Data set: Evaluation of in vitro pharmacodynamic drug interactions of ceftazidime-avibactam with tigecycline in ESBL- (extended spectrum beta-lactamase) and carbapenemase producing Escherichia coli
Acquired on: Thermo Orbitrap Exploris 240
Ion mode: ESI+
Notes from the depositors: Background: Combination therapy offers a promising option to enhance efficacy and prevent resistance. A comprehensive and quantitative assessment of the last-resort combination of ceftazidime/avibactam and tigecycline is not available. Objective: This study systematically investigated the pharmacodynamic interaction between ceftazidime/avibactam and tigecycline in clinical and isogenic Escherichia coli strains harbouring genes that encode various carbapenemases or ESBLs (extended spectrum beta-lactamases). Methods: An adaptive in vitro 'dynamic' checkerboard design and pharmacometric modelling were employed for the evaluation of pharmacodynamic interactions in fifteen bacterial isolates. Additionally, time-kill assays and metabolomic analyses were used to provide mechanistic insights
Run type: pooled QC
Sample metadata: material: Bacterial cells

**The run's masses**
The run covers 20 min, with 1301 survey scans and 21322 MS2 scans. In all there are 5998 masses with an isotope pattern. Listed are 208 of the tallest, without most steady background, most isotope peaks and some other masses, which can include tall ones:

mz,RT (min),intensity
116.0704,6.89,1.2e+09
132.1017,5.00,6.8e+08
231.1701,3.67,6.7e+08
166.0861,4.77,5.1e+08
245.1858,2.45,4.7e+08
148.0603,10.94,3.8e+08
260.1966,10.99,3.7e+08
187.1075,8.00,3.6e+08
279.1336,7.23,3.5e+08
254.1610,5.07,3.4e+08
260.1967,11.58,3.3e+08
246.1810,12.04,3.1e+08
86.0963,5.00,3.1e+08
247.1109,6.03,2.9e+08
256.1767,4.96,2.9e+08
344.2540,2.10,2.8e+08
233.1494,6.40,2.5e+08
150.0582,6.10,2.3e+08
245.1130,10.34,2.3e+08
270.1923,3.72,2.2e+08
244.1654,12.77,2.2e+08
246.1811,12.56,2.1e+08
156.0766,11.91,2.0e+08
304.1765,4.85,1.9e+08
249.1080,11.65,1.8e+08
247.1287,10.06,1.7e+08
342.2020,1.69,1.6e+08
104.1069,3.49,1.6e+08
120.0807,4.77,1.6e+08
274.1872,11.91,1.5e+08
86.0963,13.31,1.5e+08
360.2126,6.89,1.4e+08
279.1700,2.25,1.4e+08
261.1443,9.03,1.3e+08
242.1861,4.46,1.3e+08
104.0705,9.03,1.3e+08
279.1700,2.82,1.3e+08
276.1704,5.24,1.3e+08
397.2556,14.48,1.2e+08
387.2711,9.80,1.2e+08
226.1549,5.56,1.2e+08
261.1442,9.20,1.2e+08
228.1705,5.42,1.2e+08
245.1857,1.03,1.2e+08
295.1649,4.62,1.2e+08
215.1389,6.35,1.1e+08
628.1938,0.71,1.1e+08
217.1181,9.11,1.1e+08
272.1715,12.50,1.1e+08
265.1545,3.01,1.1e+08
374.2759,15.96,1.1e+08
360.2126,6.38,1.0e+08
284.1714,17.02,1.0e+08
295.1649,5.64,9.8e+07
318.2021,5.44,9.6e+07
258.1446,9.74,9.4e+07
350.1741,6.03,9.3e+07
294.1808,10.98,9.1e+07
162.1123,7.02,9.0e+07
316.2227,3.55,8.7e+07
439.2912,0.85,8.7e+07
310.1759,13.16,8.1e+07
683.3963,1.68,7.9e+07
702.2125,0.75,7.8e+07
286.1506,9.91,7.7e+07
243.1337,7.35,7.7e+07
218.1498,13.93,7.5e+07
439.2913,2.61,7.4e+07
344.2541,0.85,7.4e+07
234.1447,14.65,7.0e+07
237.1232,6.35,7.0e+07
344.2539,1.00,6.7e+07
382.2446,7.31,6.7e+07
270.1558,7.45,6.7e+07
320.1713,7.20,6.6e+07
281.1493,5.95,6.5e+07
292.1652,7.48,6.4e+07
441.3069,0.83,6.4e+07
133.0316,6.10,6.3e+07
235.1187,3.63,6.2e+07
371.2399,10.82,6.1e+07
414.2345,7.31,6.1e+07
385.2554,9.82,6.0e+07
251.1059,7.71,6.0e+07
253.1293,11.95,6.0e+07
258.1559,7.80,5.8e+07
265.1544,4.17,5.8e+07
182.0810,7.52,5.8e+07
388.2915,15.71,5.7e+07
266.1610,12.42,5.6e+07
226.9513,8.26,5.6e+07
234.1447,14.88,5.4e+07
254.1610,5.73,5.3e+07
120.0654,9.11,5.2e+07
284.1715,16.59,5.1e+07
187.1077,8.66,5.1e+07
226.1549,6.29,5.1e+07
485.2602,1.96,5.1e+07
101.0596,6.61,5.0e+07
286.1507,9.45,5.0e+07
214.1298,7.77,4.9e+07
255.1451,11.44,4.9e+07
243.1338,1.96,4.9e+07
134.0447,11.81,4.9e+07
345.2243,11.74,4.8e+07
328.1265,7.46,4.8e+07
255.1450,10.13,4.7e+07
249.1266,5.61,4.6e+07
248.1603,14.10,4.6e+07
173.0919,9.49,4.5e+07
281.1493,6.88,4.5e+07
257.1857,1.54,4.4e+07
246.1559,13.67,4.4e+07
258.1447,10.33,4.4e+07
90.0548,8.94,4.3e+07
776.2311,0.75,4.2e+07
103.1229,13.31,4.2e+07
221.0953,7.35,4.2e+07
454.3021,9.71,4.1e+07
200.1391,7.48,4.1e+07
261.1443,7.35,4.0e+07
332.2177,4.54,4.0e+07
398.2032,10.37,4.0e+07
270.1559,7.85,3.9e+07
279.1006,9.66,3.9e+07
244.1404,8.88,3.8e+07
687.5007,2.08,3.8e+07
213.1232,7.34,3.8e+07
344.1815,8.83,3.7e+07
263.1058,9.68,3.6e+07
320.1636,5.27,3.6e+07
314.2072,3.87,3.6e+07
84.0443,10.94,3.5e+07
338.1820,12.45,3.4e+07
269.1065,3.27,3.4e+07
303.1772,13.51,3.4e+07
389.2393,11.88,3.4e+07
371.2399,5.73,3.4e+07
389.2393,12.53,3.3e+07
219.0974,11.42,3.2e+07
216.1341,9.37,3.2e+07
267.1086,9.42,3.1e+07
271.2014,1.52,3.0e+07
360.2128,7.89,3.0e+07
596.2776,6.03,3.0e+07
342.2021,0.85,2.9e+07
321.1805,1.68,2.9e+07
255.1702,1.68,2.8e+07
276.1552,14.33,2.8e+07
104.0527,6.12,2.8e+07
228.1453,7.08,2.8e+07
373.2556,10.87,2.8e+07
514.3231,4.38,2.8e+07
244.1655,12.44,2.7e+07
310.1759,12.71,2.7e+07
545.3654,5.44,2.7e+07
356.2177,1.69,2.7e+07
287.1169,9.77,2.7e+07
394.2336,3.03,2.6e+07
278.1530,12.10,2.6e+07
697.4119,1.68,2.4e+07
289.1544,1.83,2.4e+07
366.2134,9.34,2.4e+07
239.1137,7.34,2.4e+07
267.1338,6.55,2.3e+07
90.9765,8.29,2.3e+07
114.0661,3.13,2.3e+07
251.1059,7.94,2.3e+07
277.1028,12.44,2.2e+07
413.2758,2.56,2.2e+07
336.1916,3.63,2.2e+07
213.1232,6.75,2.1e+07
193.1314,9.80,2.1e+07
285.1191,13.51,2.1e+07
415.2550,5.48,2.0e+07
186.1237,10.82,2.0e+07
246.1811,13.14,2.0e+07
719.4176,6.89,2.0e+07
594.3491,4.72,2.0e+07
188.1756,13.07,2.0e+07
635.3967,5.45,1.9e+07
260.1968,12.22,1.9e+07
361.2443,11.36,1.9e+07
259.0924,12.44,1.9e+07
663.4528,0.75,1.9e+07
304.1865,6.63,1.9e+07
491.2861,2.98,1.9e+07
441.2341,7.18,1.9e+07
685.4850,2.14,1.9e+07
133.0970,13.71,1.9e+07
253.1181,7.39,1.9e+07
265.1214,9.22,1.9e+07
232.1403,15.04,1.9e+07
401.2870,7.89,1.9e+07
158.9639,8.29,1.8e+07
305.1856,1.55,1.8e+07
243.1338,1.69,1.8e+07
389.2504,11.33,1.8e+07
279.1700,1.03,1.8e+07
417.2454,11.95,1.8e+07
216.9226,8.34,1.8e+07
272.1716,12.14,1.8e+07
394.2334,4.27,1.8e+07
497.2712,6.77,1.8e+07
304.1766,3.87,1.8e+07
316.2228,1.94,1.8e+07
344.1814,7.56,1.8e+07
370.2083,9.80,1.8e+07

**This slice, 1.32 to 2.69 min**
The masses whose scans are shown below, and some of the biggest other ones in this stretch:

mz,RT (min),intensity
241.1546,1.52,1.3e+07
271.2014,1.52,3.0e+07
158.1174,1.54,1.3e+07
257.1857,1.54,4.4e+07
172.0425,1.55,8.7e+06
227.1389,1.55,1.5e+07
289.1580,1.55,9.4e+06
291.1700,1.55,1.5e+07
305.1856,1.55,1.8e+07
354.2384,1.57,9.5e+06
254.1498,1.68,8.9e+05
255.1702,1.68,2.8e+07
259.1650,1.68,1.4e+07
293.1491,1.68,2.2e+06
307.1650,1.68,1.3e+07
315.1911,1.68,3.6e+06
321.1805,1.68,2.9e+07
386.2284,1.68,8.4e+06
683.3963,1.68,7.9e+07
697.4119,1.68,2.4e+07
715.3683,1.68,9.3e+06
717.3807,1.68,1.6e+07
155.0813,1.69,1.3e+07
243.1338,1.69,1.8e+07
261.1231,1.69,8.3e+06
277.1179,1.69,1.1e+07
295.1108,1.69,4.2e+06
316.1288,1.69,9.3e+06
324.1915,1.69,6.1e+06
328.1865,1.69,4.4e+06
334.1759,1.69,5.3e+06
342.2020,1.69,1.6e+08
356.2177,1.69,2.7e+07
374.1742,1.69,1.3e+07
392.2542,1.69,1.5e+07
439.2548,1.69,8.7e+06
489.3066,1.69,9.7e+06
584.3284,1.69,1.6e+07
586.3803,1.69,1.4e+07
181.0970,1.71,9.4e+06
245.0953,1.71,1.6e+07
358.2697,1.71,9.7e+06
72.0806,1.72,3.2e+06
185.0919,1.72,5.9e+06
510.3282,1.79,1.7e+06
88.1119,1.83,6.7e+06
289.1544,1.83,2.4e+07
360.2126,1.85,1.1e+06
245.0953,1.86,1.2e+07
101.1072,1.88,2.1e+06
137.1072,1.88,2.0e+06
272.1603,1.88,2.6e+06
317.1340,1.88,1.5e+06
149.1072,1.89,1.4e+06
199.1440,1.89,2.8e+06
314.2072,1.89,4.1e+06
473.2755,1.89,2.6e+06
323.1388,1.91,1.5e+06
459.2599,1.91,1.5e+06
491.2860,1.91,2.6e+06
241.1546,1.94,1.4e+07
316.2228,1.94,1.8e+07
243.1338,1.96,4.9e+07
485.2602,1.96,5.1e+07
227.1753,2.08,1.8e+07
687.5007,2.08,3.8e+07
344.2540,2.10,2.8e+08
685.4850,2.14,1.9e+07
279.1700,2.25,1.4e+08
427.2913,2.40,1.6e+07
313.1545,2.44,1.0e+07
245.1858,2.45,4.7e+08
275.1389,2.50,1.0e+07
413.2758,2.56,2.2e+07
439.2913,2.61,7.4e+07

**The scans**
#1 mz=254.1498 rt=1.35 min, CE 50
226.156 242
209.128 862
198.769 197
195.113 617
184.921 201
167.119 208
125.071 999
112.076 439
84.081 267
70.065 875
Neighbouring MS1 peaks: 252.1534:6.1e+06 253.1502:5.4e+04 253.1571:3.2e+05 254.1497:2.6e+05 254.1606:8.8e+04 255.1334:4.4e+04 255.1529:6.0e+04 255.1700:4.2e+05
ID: Ion formula C12H20N3O3+; adduct and structure open. Estimated probability 0.92. Likely class: Carboxylic acids and derivatives.
Fragment ions: 70.065: C4H8N+ | 84.081: C5H10N+ | 112.076: C6H10NO+ | 125.071: C6H9N2O+ | 195.113: C10H15N2O2+ (loss of C2H5NO) | 209.128: C11H17N2O2+ (loss of CH3NO)

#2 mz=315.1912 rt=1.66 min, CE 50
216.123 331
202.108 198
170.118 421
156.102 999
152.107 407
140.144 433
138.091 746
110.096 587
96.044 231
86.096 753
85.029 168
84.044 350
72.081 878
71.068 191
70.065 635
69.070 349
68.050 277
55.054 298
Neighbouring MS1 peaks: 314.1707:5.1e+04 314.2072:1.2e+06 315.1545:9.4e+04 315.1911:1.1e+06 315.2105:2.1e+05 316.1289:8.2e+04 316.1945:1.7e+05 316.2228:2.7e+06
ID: Tentative composition C15H27N2O5+. Estimated probability 0.65.
Fragment ions: 55.054: C4H7+ | 68.050: C4H6N+ | 69.070: C5H9+ | 70.065: C4H8N+ | 72.081: C4H10N+ | 84.044: C4H6NO+ | 85.029: C4H5O2+ | 86.096: C5H12N+ | 96.044: C5H6NO+ | 110.096: C7H12N+ | 138.091: C8H12NO+ | 140.144: C9H18N+ | 152.107: C9H14NO+ | 156.102: C8H14NO2+ | 170.118: C9H16NO2+ | 202.108: C9H16NO4+ | 216.123: C10H18NO4+ (loss of C5H9NO)

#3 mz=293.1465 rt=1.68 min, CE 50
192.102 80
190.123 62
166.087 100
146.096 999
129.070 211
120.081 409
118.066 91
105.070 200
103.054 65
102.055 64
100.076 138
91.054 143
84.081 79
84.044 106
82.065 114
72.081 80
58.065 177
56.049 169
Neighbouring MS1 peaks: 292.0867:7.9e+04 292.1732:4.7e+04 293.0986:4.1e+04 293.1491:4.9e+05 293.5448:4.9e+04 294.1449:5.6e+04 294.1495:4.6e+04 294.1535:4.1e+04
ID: C13H22N2NaO4+; most likely C13H22N2O4 as [M+Na]+. No structure assigned. Estimated probability 0.90. Likely class: Carboxylic acids and derivatives. This ion alone may not settle the call.
Fragment ions: 56.049: C3H6N+ | 58.065: C3H8N+ | 72.081: C4H10N+ | 82.065: C5H8N+ | 84.044: C4H6NO+ | 84.081: C5H10N+ | 91.054: C7H7+ | 100.076: C5H10NO+ | 102.055: C4H8NO2+ | 103.054: C8H7+ | 105.070: C8H9+ | 118.066: C8H8N+ | 120.081: C8H10N+ | 129.070: C10H9+ | 146.096: C10H12N+ | 166.087: C9H12NO2+ | 190.123: C12H16NO+ | 192.102: C11H14NO2+

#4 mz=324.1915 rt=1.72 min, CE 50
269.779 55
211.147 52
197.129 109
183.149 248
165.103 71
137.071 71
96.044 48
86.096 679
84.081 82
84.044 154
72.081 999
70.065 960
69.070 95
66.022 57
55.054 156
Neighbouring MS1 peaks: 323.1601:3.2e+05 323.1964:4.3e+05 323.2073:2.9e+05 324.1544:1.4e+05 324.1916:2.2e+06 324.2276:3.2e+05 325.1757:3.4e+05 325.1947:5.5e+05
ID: Tentative composition C16H26N3O4+. Estimated probability 0.53.
Fragment ions: 55.054: C4H7+ | 69.070: C5H9+ | 70.065: C4H8N+ | 72.081: C4H10N+ | 84.044: C4H6NO+ | 84.081: C5H10N+ | 86.096: C5H12N+ | 96.044: C5H6NO+ | 137.071: C7H9N2O+ | 183.149: C10H19N2O+ | 197.129: C10H17N2O2+

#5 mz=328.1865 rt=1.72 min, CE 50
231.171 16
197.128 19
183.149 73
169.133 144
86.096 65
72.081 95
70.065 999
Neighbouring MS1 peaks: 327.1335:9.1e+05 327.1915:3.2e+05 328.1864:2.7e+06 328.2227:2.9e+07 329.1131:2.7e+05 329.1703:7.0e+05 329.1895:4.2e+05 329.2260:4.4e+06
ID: C15H26N3O5+; most likely C15H25N3O5 as [M+H]+. No structure assigned. Estimated probability 0.97.
Candidates for C15H25N3O5 [M+H]+, with the chance of each: CC(C)C(NC(=O)C1CCCN1)C(=O)N1CC(O)CC1C(=O)O (in silico): 0.12 | other: 0.88
Fragment ions: 70.065: C4H8N+ | 72.081: C4H10N+ | 86.096: C5H12N+ | 169.133: C9H17N2O+ | 183.149: C10H19N2O+

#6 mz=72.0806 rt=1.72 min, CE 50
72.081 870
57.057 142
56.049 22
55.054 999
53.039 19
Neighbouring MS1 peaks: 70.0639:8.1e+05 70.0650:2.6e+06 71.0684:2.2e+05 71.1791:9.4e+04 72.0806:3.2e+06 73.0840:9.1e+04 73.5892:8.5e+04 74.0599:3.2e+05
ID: Ion formula C4H10N+; adduct and structure open. Possibly formed in the source. Estimated probability 1.00.
Fragment ions: 55.054: C4H7+ (loss of NH3) | 72.081: C4H10N+ (precursor)

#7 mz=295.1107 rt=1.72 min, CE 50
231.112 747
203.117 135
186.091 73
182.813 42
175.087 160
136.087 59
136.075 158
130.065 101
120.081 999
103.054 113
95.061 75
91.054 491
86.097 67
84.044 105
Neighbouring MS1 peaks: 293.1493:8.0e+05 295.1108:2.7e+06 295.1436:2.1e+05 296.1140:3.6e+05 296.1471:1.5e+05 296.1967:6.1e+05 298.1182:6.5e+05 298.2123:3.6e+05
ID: C14H19N2O3S+; most likely C14H18N2O3S as [M+H]+. No structure assigned. Estimated probability 0.95.
Fragment ions: 84.044: C4H6NO+ | 86.097: C5H12N+ | 91.054: C7H7+ | 95.061: C5H7N2+ | 103.054: C8H7+ | 120.081: C8H10N+ | 130.065: C9H8N+ | 136.075: C8H10NO+ | 175.087: C10H11N2O+ | 186.091: C12H12NO+ | 203.117: C12H15N2O+ (loss of C2H4O2S) | 231.112: C13H15N2O2+ (loss of CH4OS)

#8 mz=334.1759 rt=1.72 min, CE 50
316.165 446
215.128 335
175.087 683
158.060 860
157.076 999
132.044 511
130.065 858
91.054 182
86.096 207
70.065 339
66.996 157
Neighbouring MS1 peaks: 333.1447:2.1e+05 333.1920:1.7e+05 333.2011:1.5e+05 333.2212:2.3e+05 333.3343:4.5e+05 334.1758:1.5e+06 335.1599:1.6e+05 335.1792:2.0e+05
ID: Tentatively CC(C)CC(NC(=O)C(N)CC1C(=O)Nc2ccccc21)C(=O)O or a related isomer (C17H23N3O4, [M+H]+). Estimated probability 0.52.
Fragment ions: 70.065: C4H8N+ | 86.096: C5H12N+ | 91.054: C7H7+ | 130.065: C9H8N+ | 132.044: C8H6NO+ | 157.076: C10H9N2+ | 158.060: C10H8NO+ | 175.087: C10H11N2O+ | 215.128: C11H19O4+ | 316.165: C17H22N3O3+ (loss of H2O)

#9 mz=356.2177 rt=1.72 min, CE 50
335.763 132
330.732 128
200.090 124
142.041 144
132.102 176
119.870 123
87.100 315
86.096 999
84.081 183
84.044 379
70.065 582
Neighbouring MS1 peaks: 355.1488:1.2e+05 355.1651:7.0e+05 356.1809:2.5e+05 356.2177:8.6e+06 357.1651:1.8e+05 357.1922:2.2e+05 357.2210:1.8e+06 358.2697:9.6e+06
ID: Tentative composition C17H30N3O5+. Estimated probability 0.82.
Fragment ions: 70.065: C4H8N+ | 84.044: C4H6NO+ | 84.081: C5H10N+ | 86.096: C5H12N+ | 132.102: C6H14NO2+ | 142.041: C10H6O+•

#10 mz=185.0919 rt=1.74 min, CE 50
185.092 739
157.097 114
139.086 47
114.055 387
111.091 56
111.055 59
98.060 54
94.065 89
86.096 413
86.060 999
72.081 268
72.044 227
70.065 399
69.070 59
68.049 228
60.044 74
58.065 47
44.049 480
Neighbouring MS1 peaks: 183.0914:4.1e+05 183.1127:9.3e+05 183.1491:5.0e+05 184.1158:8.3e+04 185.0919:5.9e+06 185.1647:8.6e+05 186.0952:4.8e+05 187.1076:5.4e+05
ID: Ion formula C8H13N2O3+; adduct and structure open. Estimated probability 0.99.
Candidates for C8H12N2O3 [M+H]+, with the chance of each: S,R,R-cyclo(Ala, OHPro), CC1N=C(O)C2CC(O)CN2C1=O: 0.33 | CN1CC(=O)N2CC(O)CC2C1=O: 0.06 | O=C1NC(CO)C(=O)N2CCCC12: 0.05 | other: 0.56
Fragment ions: 44.049: C2H6N+ | 58.065: C3H8N+ | 60.044: C2H6NO+ | 68.049: C4H6N+ | 69.070: C5H9+ | 70.065: C4H8N+ | 72.044: C3H6NO+ | 72.081: C4H10N+ | 86.060: C4H8NO+ (loss of C4H5NO2) | 86.096: C5H12N+ (loss of C3HNO3) | 94.065: C6H8N+ (loss of C2H5NO3) | 98.060: C5H8NO+ (loss of C3H5NO2) | 111.055: C5H7N2O+ (loss of C3H6O2) | 111.091: C6H11N2+ (loss of C2H2O3) | 114.055: C5H8NO2+ (loss of C3H5NO) | 139.086: C7H11N2O+ (loss of CH2O2) | 157.097: C7H13N2O2+ (loss of CO) | 185.092: C8H13N2O3+ (precursor)

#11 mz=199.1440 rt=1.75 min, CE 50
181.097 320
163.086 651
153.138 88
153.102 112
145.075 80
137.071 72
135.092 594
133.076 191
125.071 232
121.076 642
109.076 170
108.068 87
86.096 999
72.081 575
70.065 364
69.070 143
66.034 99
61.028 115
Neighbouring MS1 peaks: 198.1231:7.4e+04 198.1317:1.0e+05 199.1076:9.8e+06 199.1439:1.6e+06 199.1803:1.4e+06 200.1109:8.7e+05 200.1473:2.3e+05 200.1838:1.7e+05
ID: Ion formula C10H19N2O2+; adduct and structure open. Estimated probability 0.99.
Fragment ions: 61.028: C2H5O2+ | 66.034: C4H4N+ | 69.070: C5H9+ | 70.065: C4H8N+ | 72.081: C4H10N+ | 86.096: C5H12N+ | 109.076: C6H9N2+ (loss of C4H10O2) | 121.076: C7H9N2+ | 125.071: C6H9N2O+ (loss of C4H10O) | 133.076: C8H9N2+ | 135.092: C8H11N2+ | 137.071: C7H9N2O+ | 153.102: C8H13N2O+ (loss of C2H6O) | 153.138: C9H17N2+ (loss of CH2O2)

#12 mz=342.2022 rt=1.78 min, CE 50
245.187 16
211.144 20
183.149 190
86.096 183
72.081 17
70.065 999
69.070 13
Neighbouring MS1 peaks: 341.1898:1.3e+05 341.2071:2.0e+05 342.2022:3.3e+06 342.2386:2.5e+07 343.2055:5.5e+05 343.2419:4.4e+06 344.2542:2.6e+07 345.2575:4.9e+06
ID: C16H28N3O5+; most likely C16H27N3O5 as [M+H]+. No structure assigned. Estimated probability 0.98.
Fragment ions: 70.065: C4H8N+ | 86.096: C5H12N+ | 183.149: C10H19N2O+

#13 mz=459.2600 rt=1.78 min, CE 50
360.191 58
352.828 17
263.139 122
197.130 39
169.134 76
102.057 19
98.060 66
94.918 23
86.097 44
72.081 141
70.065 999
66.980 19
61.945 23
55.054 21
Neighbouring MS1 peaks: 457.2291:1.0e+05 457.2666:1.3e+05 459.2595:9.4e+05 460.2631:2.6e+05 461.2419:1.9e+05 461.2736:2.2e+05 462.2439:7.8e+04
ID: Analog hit: Val-pro-pro | CC(C)C(N)C(=O)N1CCCC1C(=O)N1CCCC1C(=O)O | [M+H]+ | delta +147.0684 | +C9H9NO. Formula C24H34N4O5, [M+H]+.
Fragment ions: 55.054: C4H7+ | 70.065: C4H8N+ | 72.081: C4H10N+ | 98.060: C5H8NO+ | 169.134: C9H17N2O+ | 263.139: C14H19N2O3+ | 360.191: C19H26N3O4+ (loss of C5H9NO)

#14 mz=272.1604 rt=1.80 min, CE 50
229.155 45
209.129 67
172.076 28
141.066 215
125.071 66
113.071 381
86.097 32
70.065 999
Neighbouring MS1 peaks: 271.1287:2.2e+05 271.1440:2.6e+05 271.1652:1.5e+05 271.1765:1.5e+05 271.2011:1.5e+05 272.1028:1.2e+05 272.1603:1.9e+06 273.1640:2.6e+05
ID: C12H22N3O4+; most likely C12H21N3O4 as [M+H]+. No structure assigned. Estimated probability 1.00. Likely class: Carboxylic acids and derivatives.
Candidates for C12H21N3O4 [M+H]+, with the chance of each: CCC(C)C(NC(=O)C1CCCN1C(N)=O)C(=O)O (in silico): 0.14 | CC(C)CC(NC(=O)C1CCCN1C(N)=O)C(=O)O (in silico): 0.03 | other: 0.83
Fragment ions: 70.065: C4H8N+ | 113.071: C5H9N2O+ | 125.071: C6H9N2O+ | 141.066: C6H9N2O2+ | 209.129: C11H17N2O2+ (loss of CH5NO2) | 229.155: C11H21N2O3+ (loss of HNCO)

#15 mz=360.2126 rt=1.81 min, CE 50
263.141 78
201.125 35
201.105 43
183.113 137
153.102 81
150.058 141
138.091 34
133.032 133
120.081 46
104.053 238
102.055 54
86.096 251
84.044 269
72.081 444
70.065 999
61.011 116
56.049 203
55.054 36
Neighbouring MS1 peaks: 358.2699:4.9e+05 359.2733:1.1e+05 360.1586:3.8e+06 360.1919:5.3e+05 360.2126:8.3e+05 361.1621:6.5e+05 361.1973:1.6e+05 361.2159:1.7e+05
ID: C16H30N3O6+; most likely C16H29N3O6 as [M+H]+. No structure assigned. Estimated probability 0.90.
Fragment ions: 56.049: C3H6N+ | 70.065: C4H8N+ | 72.081: C4H10N+ | 84.044: C4H6NO+ | 86.096: C5H12N+ | 102.055: C4H8NO2+ | 120.081: C8H10N+ | 153.102: C8H13N2O+ | 183.113: C9H15N2O2+

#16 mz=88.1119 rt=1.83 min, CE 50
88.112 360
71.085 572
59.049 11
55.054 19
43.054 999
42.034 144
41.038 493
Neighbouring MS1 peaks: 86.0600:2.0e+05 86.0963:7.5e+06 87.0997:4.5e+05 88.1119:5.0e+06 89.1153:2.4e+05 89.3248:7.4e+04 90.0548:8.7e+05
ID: Ion formula C5H14N+; adduct and structure open. Estimated probability 1.00.
Fragment ions: 41.038: C3H5+ | 43.054: C3H7+ (loss of C2H7N) | 71.085: C5H11+ (loss of NH3) | 88.112: C5H14N+ (precursor)

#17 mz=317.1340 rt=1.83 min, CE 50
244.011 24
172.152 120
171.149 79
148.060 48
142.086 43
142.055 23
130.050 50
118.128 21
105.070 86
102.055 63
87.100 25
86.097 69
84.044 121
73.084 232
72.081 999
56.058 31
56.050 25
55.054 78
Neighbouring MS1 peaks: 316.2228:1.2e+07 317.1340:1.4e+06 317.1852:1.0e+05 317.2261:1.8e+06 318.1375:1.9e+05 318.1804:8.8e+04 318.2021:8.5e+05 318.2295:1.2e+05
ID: C13H21N2O7+; most likely C13H20N2O7 as [M+H]+. No structure assigned. Estimated probability 0.99. Likely class: Carboxylic acids and derivatives.
Fragment ions: 55.054: C4H7+ | 72.081: C4H10N+ | 84.044: C4H6NO+ | 86.097: C5H12N+ | 102.055: C4H8NO2+ | 105.070: C8H9+ | 130.050: C5H8NO3+ | 142.086: C7H12NO2+ | 148.060: C5H10NO4+ | 171.149: C9H19N2O+

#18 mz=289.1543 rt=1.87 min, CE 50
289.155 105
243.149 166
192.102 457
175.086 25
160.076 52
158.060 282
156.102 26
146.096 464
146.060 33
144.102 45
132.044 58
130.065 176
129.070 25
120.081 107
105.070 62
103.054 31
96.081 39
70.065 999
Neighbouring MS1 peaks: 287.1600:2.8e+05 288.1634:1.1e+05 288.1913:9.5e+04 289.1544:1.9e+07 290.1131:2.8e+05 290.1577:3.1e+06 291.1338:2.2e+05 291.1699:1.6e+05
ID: C16H21N2O3+; most likely C16H20N2O3 as [M+H]+. No structure assigned. Estimated probability 0.93. Likely class: Carboxylic acids and derivatives.
Fragment ions: 70.065: C4H8N+ | 105.070: C8H9+ | 120.081: C8H10N+ | 130.065: C9H8N+ | 132.044: C8H6NO+ | 144.102: C7H14NO2+ | 146.096: C10H12N+ | 158.060: C10H8NO+ | 160.076: C10H10NO+ | 192.102: C11H14NO2+ (loss of C5H7NO) | 243.149: C15H19N2O+ (loss of CH2O2) | 289.155: C16H21N2O3+ (precursor)

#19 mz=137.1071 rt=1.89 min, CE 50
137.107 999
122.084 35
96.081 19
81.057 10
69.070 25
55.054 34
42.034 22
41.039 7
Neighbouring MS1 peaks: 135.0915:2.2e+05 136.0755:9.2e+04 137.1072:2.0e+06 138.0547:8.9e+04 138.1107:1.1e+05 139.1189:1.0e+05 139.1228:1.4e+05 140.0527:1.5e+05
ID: Ion formula C8H13N2+; adduct and structure open. Estimated probability 1.00.
Fragment ions: 41.039: C3H5+ (loss of C5H8N2) | 42.034: C2H4N+ (loss of C6H9N) | 55.054: C4H7+ (loss of C4H6N2) | 69.070: C5H9+ (loss of C3H4N2) | 96.081: C6H10N+ (loss of C2H3N) | 122.084: C7H10N2+• | 137.107: C8H13N2+ (precursor)

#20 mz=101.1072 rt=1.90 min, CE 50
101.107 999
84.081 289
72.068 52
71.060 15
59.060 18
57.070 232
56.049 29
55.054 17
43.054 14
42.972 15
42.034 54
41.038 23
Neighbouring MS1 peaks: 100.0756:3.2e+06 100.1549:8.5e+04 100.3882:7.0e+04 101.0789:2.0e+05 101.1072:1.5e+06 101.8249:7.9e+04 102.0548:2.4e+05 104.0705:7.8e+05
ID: C5H13N2+; most likely C5H12N2 as [M+H]+. No structure assigned. Estimated probability 0.99.
Candidates for C5H12N2 [M+H]+, with the chance of each: pentanimidamide, CCCCC(=N)N: 0.48 | 2-methylbutanimidamide, CCC(C)C(=N)N: 0.03 | other: 0.49
Fragment ions: 41.038: C3H5+ (loss of C2H8N2) | 42.034: C2H4N+ (loss of C3H9N) | 43.054: C3H7+ (loss of C2H6N2) | 55.054: C4H7+ (loss of CH6N2) | 56.049: C3H6N+ (loss of C2H7N) | 57.070: C4H9+ (loss of CH4N2) | 59.060: C2H7N2+ (loss of C3H6) | 71.060: C3H7N2+ (loss of C2H6) | 84.081: C5H10N+ (loss of NH3) | 101.107: C5H13N2+ (precursor)

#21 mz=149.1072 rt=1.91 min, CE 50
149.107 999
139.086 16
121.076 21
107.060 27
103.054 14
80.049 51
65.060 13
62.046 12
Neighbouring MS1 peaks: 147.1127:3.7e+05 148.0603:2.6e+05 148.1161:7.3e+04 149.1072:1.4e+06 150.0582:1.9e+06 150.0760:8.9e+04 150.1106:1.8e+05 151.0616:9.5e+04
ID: Ion formula C9H13N2+; adduct and structure open. Estimated probability 0.99.
Fragment ions: 80.049: C5H6N+ (loss of C4H7N) | 103.054: C8H7+ (loss of CH6N2) | 107.060: C6H7N2+ (loss of C3H6) | 121.076: C7H9N2+ (loss of C2H4) | 149.107: C9H13N2+ (precursor)

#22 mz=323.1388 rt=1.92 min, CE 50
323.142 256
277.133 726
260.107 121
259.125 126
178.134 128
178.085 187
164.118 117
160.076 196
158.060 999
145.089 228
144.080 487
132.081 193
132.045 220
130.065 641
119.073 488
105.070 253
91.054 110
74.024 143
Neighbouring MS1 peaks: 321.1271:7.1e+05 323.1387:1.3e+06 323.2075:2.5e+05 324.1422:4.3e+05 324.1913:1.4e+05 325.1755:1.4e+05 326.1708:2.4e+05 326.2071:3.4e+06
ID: C19H19N2O3+; most likely C19H18N2O3 as [M+H]+. No structure assigned. Estimated probability 0.80.
Fragment ions: 74.024: C2H4NO2+ | 91.054: C7H7+ | 105.070: C8H9+ | 119.073: C8H9N+• | 130.065: C9H8N+ | 132.045: C8H6NO+ | 132.081: C9H10N+ | 144.080: C10H10N+ | 145.089: C10H11N+• | 158.060: C10H8NO+ | 160.076: C10H10NO+ | 178.085: C10H12NO2+ | 260.107: C18H14NO+ (loss of CH5NO2) | 277.133: C18H17N2O+ (loss of CH2O2) | 323.142: C19H19N2O3+ (precursor)

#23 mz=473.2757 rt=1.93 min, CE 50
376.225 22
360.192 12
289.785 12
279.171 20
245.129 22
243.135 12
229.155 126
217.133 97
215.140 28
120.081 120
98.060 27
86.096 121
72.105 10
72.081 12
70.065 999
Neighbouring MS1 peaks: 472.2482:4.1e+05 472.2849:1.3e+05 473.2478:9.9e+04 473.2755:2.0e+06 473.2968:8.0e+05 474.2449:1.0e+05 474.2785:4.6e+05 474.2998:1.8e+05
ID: Ion formula C25H37N4O5+; adduct and structure open. Estimated probability 0.94.
Fragment ions: 70.065: C4H8N+ | 86.096: C5H12N+ | 120.081: C8H10N+ | 217.133: C13H17N2O+ | 229.155: C11H21N2O3+

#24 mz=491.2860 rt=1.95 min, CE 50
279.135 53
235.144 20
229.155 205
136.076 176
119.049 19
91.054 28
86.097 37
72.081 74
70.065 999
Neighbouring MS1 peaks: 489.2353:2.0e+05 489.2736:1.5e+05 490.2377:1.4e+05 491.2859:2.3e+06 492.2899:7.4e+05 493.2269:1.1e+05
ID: C25H39N4O6+; most likely C25H38N4O6 as [M+H]+. No structure assigned. Estimated probability 0.99.
Candidates for C25H38N4O6 [M+H]+, with the chance of each: CC(C)CC(NC(=O)C(N)C(C)C)C(=O)N1CCCC1C(=O)NC(Cc1ccc(O)cc1)C(=O)O (in silico): 0.07 | CCC(C)C(NC(=O)C(N)C(C)C)C(=O)N1CCCC1C(=O)NC(Cc1ccc(O)cc1)C(=O)O (in silico): 0.05 | other: 0.88
Fragment ions: 70.065: C4H8N+ | 72.081: C4H10N+ | 136.076: C8H10NO+ | 229.155: C11H21N2O3+

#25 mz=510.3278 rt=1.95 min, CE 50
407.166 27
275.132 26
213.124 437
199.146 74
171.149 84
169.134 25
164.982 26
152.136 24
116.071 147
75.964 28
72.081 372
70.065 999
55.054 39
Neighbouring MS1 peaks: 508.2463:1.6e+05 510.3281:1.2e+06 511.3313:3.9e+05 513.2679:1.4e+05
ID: Ion formula C25H44N5O6+; adduct and structure open. Estimated probability 1.00.
Fragment ions: 70.065: C4H8N+ | 72.081: C4H10N+ | 116.071: C5H10NO2+ | 171.149: C9H19N2O+ | 213.124: C10H17N2O3+

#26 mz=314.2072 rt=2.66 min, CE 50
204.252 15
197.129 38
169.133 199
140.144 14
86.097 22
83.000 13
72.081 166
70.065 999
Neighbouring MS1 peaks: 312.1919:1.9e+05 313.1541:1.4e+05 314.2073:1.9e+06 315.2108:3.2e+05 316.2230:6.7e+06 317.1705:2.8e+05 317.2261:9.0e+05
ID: Tentatively Pro-Val-Val, CC(C)C(NC(=O)C(NC(=O)C1CCCN1)C(C)C)C(=O)O or a related isomer (C15H27N3O4, [M+H]+). Estimated probability 0.67.
Fragment ions: 70.065: C4H8N+ | 72.081: C4H10N+ | 169.133: C9H17N2O+

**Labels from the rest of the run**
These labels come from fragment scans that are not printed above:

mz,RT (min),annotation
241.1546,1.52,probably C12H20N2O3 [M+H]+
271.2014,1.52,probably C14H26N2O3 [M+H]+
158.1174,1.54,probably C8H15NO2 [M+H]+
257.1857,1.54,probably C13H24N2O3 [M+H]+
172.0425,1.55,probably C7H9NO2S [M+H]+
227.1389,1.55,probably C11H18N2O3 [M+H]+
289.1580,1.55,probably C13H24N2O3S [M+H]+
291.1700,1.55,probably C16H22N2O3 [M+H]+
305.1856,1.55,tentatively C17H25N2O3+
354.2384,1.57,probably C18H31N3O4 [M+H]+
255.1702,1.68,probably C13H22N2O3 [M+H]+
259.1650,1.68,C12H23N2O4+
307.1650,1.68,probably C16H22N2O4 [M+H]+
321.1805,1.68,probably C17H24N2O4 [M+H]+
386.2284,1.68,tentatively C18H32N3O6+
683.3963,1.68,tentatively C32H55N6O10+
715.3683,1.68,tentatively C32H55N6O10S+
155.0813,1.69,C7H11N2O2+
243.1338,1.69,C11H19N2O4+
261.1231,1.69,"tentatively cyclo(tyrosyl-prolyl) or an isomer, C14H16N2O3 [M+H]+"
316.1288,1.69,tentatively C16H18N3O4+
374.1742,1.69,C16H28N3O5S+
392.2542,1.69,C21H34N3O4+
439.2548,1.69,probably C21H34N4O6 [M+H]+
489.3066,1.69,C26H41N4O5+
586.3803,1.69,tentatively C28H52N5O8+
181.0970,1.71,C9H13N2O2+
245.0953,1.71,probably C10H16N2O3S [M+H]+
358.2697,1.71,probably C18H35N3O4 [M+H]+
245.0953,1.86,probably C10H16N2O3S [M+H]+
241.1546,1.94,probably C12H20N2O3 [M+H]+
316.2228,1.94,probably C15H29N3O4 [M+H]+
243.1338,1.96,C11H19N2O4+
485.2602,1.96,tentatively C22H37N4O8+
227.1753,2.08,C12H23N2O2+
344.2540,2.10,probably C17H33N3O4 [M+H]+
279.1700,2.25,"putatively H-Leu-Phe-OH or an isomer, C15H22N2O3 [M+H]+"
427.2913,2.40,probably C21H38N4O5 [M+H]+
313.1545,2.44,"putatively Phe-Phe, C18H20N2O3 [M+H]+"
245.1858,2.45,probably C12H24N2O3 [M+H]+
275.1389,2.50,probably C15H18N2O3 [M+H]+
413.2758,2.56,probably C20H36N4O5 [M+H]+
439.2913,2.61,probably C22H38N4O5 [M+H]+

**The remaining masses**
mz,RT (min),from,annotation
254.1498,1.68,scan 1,C12H20N3O3+
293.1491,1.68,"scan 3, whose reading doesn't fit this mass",not assigned
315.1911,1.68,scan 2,tentatively C15H27N2O5+
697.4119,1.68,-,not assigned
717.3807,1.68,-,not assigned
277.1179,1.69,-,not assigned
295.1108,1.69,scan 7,probably C14H18N2O3S [M+H]+
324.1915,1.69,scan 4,tentatively C16H26N3O4+
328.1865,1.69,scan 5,probably C15H25N3O5 [M+H]+
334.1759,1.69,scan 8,"tentatively CC(C)CC(NC(=O)C(N)CC1C(=O)Nc2ccccc21)C(=O)O or an isomer, C17H23N3O4 [M+H]+"
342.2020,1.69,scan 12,probably C16H27N3O5 [M+H]+
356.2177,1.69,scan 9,tentatively C17H30N3O5+
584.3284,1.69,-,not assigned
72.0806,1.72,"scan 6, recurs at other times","C4H10N+ (perhaps background, or a peak's tail)"
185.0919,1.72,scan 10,C8H13N2O3+
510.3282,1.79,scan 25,C25H44N5O6+
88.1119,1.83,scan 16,C5H14N+
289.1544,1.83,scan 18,probably C16H20N2O3 [M+H]+
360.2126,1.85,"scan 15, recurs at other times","probably C16H29N3O6 [M+H]+ (perhaps background, or a peak's tail)"
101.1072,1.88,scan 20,probably C5H12N2 [M+H]+
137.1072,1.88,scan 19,C8H13N2+
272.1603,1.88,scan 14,probably C12H21N3O4 [M+H]+
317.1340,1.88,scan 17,probably C13H20N2O7 [M+H]+
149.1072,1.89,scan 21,C9H13N2+
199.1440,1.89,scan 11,C10H19N2O2+
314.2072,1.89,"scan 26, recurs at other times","tentatively Pro-Val-Val or an isomer, C15H27N3O4 [M+H]+ (perhaps background, or a peak's tail)"
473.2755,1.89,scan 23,C25H37N4O5+
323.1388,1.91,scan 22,probably C19H18N2O3 [M+H]+
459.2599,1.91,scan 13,probably C24H34N4O5 [M+H]+
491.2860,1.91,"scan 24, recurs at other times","probably C25H38N4O6 [M+H]+ (perhaps background, or a peak's tail)"
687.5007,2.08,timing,probably [2M+H]+ of the molecule that gives 344.2540 (C17H33N3O4)
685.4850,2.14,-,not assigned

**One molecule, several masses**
- At 2.10 min, 2 masses probably come from one molecule, C17H33N3O4: 344.2540 [M+H]+ and 687.5007 [2M+H]+.